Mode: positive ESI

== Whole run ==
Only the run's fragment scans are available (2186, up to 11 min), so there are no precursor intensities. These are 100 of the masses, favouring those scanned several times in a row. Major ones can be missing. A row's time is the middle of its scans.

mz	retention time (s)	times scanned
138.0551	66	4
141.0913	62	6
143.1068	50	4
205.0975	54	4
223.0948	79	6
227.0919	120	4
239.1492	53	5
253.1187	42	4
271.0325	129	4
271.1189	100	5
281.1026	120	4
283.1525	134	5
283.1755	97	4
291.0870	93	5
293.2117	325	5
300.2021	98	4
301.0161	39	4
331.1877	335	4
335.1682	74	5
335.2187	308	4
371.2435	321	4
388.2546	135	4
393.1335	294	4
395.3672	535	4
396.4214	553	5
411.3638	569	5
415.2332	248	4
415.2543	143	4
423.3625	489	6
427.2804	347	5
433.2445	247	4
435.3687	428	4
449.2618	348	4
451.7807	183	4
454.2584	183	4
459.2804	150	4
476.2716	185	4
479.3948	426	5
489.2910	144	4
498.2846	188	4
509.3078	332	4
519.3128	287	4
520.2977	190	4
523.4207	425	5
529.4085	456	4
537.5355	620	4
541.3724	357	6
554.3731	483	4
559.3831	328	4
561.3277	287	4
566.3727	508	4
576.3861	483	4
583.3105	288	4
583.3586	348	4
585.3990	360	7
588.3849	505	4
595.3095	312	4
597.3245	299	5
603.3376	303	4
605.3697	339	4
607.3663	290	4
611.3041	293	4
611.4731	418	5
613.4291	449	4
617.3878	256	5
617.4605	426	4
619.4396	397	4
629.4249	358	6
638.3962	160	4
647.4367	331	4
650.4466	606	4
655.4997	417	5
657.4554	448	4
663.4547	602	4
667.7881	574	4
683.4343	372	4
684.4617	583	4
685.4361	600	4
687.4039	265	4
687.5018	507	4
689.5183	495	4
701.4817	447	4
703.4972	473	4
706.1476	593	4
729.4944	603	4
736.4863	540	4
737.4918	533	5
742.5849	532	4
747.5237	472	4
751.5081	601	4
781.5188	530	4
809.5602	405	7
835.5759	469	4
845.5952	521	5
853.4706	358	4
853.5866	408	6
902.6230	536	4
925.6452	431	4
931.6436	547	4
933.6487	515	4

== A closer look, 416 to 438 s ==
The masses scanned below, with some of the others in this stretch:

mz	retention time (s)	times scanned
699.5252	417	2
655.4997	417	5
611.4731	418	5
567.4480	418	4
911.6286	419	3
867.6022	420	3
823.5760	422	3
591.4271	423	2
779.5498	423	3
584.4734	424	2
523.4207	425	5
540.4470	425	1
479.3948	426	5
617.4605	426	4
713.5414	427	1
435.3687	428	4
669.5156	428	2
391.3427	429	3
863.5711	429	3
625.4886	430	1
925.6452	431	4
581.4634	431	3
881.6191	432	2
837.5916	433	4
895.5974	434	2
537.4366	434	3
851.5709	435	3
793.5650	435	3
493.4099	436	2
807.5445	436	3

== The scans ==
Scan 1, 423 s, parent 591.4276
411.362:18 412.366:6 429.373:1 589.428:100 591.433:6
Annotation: Ion formula probably C35H59O7+. Much of the strong signal is not assigned to this ion.

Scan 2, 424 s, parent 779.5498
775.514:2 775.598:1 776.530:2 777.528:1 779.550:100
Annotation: Ion formula probably C39H80NaO13+. Another ion of the same compound would help confirm this.

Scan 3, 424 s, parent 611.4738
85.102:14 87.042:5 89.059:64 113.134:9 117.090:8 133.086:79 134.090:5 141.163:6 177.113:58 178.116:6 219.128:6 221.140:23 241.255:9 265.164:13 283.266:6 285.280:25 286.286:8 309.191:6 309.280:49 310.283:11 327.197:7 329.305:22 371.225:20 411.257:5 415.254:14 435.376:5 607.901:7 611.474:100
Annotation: Tentatively CCCCCCCCCCCCCCOCCOCCOCCOCCOCCOCCOCCOCCOCCO or a related isomer (C32H66O10, [M+H]+). Class: Organooxygen compounds.
Peaks:
- 85.102 = C6H13+
- 89.059 = C4H9O2+
- 265.164 = C12H25O6+
- 285.280 = C18H37O2+
- 309.191 = C14H29O7+
- 309.280 = C20H37O2+
- 329.305 = C20H41O3+
- 415.254 = C18H39O10+
- 611.474 = C32H67O10+ precursor

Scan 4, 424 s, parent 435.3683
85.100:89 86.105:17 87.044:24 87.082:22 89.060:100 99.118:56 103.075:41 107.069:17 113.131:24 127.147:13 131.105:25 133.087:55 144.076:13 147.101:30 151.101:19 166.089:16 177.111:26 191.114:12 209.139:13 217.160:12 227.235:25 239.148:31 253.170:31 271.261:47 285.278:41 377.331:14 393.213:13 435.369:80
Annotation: Ion C24H51O6+, likely [M+H]+ of C24H50O6; structure open.

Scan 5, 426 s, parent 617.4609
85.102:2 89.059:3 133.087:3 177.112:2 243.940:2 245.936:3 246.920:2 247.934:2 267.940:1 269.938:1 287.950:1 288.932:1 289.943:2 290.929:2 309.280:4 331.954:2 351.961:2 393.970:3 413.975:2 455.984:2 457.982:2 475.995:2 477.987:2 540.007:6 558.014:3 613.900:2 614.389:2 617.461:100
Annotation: By mass alone: 89.059 C4H9O2+.

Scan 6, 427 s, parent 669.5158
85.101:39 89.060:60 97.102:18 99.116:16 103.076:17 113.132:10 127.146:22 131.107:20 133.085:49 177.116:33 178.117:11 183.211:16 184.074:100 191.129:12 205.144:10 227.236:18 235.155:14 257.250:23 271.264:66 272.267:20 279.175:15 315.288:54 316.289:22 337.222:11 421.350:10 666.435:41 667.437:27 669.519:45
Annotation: By mass alone: 131.107 C7H15O2+, 113.132 C8H17+, 97.102 C7H13+, 89.060 C4H9O2+, 85.101 C6H13+.

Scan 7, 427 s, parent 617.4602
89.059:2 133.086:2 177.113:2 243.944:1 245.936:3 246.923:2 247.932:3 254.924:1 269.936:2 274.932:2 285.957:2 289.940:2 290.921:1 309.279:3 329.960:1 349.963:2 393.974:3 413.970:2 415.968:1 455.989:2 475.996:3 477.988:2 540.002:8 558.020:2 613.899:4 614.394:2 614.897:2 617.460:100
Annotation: By mass alone: 89.059 C4H9O2+.

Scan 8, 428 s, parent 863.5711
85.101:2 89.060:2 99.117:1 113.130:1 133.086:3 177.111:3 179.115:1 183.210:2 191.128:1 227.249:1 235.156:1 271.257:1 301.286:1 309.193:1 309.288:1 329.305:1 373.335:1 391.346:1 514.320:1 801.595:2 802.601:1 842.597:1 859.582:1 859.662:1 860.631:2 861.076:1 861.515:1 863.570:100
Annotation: By mass alone: 99.117 C7H15+, 89.060 C4H9O2+, 85.101 C6H13+.

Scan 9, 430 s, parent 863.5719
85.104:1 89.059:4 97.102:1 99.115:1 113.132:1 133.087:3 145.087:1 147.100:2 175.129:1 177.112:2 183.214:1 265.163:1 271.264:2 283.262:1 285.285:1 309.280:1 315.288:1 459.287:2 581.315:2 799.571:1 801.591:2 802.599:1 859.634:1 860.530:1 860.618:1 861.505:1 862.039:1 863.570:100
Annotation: By mass alone: 113.132 C8H17+, 97.102 C7H13+, 89.059 C4H9O2+.

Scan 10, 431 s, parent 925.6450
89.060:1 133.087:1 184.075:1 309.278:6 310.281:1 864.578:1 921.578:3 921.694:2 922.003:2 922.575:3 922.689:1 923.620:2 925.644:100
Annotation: By mass alone: 89.060 C4H9O2+.

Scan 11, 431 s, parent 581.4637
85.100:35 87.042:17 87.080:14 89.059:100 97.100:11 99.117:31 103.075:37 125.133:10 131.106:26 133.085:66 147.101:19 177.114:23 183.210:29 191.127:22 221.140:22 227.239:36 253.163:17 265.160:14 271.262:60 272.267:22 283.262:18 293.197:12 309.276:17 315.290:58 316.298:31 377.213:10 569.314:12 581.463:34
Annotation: Ion formula probably C31H65O9+. This scan alone may not settle the call.
Structure candidates for C31H64O9 [M+H]+, most likely first:
- CCCCCCCCCCCCCCCOCCOCCOCCOCCOCCOCCOCCOCCO (10%)
- CCCCCCCCCCCCOCC(C)OCC(C)OCC(C)OCCOCCOCCOCCOCCO (6%)
- CCCCCCCCCCCCOCCOCCOCCOCCOCCOCCOCCOCCOC(C)C (3%)
- CCCCCCCCCCCCCCOCC(C)OCCOCCOCCOCCOCCOCCOCCO (3%)
- other (78%)
Peaks:
- 87.080 = C5H11O+
- 99.117 = C7H15+
- 103.075 = C5H11O2+
- 125.133 = C9H17+
- 147.101 = C7H15O3+
- 191.127 = C9H19O4+
- 271.262 = C17H35O2+
- 293.197 = C14H29O6+
- 315.290 = C19H39O3+
- 581.463 = C31H65O9+ precursor

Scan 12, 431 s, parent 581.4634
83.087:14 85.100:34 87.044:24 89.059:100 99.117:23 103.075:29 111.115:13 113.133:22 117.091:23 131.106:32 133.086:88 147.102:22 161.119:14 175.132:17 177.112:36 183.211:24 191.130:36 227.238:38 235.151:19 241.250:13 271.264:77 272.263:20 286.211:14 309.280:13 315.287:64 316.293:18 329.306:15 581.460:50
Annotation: Tentatively CCCCCCCCCCCCOCC(C)OCC(C)OCC(C)OCCOCCOCCOCCOCCO or a related isomer (C31H64O9, [M+H]+). Class: Organooxygen compounds.
Peaks:
- 85.100 = C6H13+
- 87.044 = C4H7O2+
- 99.117 = C7H15+
- 103.075 = C5H11O2+
- 113.133 = C8H17+
- 117.091 = C6H13O2+
- 147.102 = C7H15O3+
- 175.132 = C9H19O3+
- 183.211 = C13H27+
- 227.238 = C15H31O+
- 271.264 = C17H35O2+
- 309.280 = C20H37O2+
- 329.306 = C20H41O3+
- 581.460 = C31H65O9+ precursor

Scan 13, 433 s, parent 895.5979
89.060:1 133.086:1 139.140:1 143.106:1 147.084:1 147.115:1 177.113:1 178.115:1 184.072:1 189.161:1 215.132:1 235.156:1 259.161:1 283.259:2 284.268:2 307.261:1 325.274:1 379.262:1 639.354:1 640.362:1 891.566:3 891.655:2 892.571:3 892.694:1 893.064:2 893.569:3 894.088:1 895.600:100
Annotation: Ion formula probably C44H88NaO16+. Another ion of the same compound would help confirm this.

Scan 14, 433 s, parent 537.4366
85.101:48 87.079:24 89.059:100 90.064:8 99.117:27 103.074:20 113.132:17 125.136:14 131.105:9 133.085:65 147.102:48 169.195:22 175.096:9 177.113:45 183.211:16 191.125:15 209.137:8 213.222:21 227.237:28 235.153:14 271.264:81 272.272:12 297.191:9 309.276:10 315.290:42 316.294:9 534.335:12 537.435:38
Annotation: Ion formula C29H61O8+; adduct and structure open. Class: Organooxygen compounds.
Peaks:
- 85.101 = C6H13+
- 99.117 = C7H15+
- 147.102 = C7H15O3+
- 169.195 = C12H25+
- 183.211 = C13H27+
- 213.222 = C14H29O+
- 227.237 = C15H31O+
- 271.264 = C17H35O2+
- 297.191 = C13H29O7+
- 315.290 = C19H39O3+
- 537.435 = C29H61O8+ precursor

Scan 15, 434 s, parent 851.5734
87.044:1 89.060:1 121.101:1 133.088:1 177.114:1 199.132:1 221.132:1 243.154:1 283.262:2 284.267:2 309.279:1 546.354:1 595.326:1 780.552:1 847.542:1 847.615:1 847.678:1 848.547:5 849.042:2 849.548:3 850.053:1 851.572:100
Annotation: Ion formula probably C42H84NaO15+. Another ion of the same compound would help confirm this.

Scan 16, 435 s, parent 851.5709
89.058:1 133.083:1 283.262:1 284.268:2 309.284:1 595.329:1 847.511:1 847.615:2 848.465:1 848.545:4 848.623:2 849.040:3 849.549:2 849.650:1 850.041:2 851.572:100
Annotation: Ion formula probably C42H84NaO15+. Another ion of the same compound would help confirm this.

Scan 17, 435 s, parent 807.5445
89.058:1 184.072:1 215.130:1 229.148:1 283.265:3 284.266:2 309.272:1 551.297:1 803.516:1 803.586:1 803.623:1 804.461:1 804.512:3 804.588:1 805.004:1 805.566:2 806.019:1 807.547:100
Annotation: Ion formula probably C40H80NaO14+. Another ion of the same compound would help confirm this.

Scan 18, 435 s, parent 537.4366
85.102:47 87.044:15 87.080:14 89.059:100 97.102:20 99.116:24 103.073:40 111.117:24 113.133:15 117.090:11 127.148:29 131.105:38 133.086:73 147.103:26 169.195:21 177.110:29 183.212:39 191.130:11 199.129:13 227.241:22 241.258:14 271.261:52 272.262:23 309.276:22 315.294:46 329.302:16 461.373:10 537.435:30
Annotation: Ion formula C29H61O8+; adduct and structure open. This scan alone may not settle the call.

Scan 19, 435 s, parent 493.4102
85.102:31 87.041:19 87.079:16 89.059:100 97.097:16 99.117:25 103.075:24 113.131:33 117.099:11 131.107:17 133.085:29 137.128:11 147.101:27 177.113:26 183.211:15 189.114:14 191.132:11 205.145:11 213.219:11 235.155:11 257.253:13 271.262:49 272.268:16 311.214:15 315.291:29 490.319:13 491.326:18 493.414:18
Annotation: Ion C27H57O7+, likely [M+H]+ of C27H56O7; structure open.

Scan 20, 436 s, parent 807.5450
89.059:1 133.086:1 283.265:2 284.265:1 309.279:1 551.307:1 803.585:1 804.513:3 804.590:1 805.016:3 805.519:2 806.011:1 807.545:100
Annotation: Ion formula probably C40H80NaO14+. Another ion of the same compound would help confirm this.

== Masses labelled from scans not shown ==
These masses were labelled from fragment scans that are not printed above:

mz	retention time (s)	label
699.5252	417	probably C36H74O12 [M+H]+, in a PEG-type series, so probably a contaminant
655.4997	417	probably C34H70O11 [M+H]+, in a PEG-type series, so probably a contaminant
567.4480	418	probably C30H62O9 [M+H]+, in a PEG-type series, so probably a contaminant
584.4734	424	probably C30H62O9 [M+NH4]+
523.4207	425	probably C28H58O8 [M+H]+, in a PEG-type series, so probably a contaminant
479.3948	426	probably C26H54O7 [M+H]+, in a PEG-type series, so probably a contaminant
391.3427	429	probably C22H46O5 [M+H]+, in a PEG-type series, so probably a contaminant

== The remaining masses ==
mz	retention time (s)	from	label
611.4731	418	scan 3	tentatively CCCCCCCCCCCCCCOCCOCCOCCOCCOCCOCCOCCOCCOCCO or an isomer, C32H66O10 [M+H]+, usually a lab contaminant
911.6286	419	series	probably an ethoxylated polymer, in a series 44.026 Da apart in neutral mass
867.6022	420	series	probably an ethoxylated polymer, in a series 44.026 Da apart in neutral mass
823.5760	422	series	probably an ethoxylated polymer, in a series 44.026 Da apart in neutral mass
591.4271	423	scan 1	tentatively C35H59O7+ (the spectrum may be mixed)
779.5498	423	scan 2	tentatively C39H80NaO13+, in a PEG-type series, so probably a contaminant
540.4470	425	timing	probably [M+NH4]+ of the molecule that gives 523.4207 (C28H58O8), in a PEG-type series, so probably a contaminant
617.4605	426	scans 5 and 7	unassigned
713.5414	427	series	probably an ethoxylated polymer, in a series 44.026 Da apart in neutral mass
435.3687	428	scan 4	probably C24H50O6 [M+H]+, in a PEG-type series, so probably a contaminant
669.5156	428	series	probably an ethoxylated polymer, in a series 44.026 Da apart in neutral mass
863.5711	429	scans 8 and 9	unassigned
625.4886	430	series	probably an ethoxylated polymer, in a series 44.026 Da apart in neutral mass
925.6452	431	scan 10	unassigned
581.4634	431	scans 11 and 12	tentatively CCCCCCCCCCCCOCC(C)OCC(C)OCC(C)OCCOCCOCCOCCOCCO or an isomer, C31H64O9 [M+H]+, usually a lab contaminant
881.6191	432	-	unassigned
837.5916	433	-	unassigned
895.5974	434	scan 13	tentatively C44H88NaO16+
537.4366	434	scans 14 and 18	C29H61O8+, in a PEG-type series, so probably a contaminant
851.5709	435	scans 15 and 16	tentatively C42H84NaO15+
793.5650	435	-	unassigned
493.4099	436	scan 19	probably C27H56O7 [M+H]+, in a PEG-type series, so probably a contaminant
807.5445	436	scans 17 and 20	tentatively C40H80NaO14+

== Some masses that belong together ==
- At 425 s, 2 masses probably come from one molecule, C28H58O8, in a PEG-type series, so probably a contaminant: 523.4207 [M+H]+ and 540.4470 [M+NH4]+.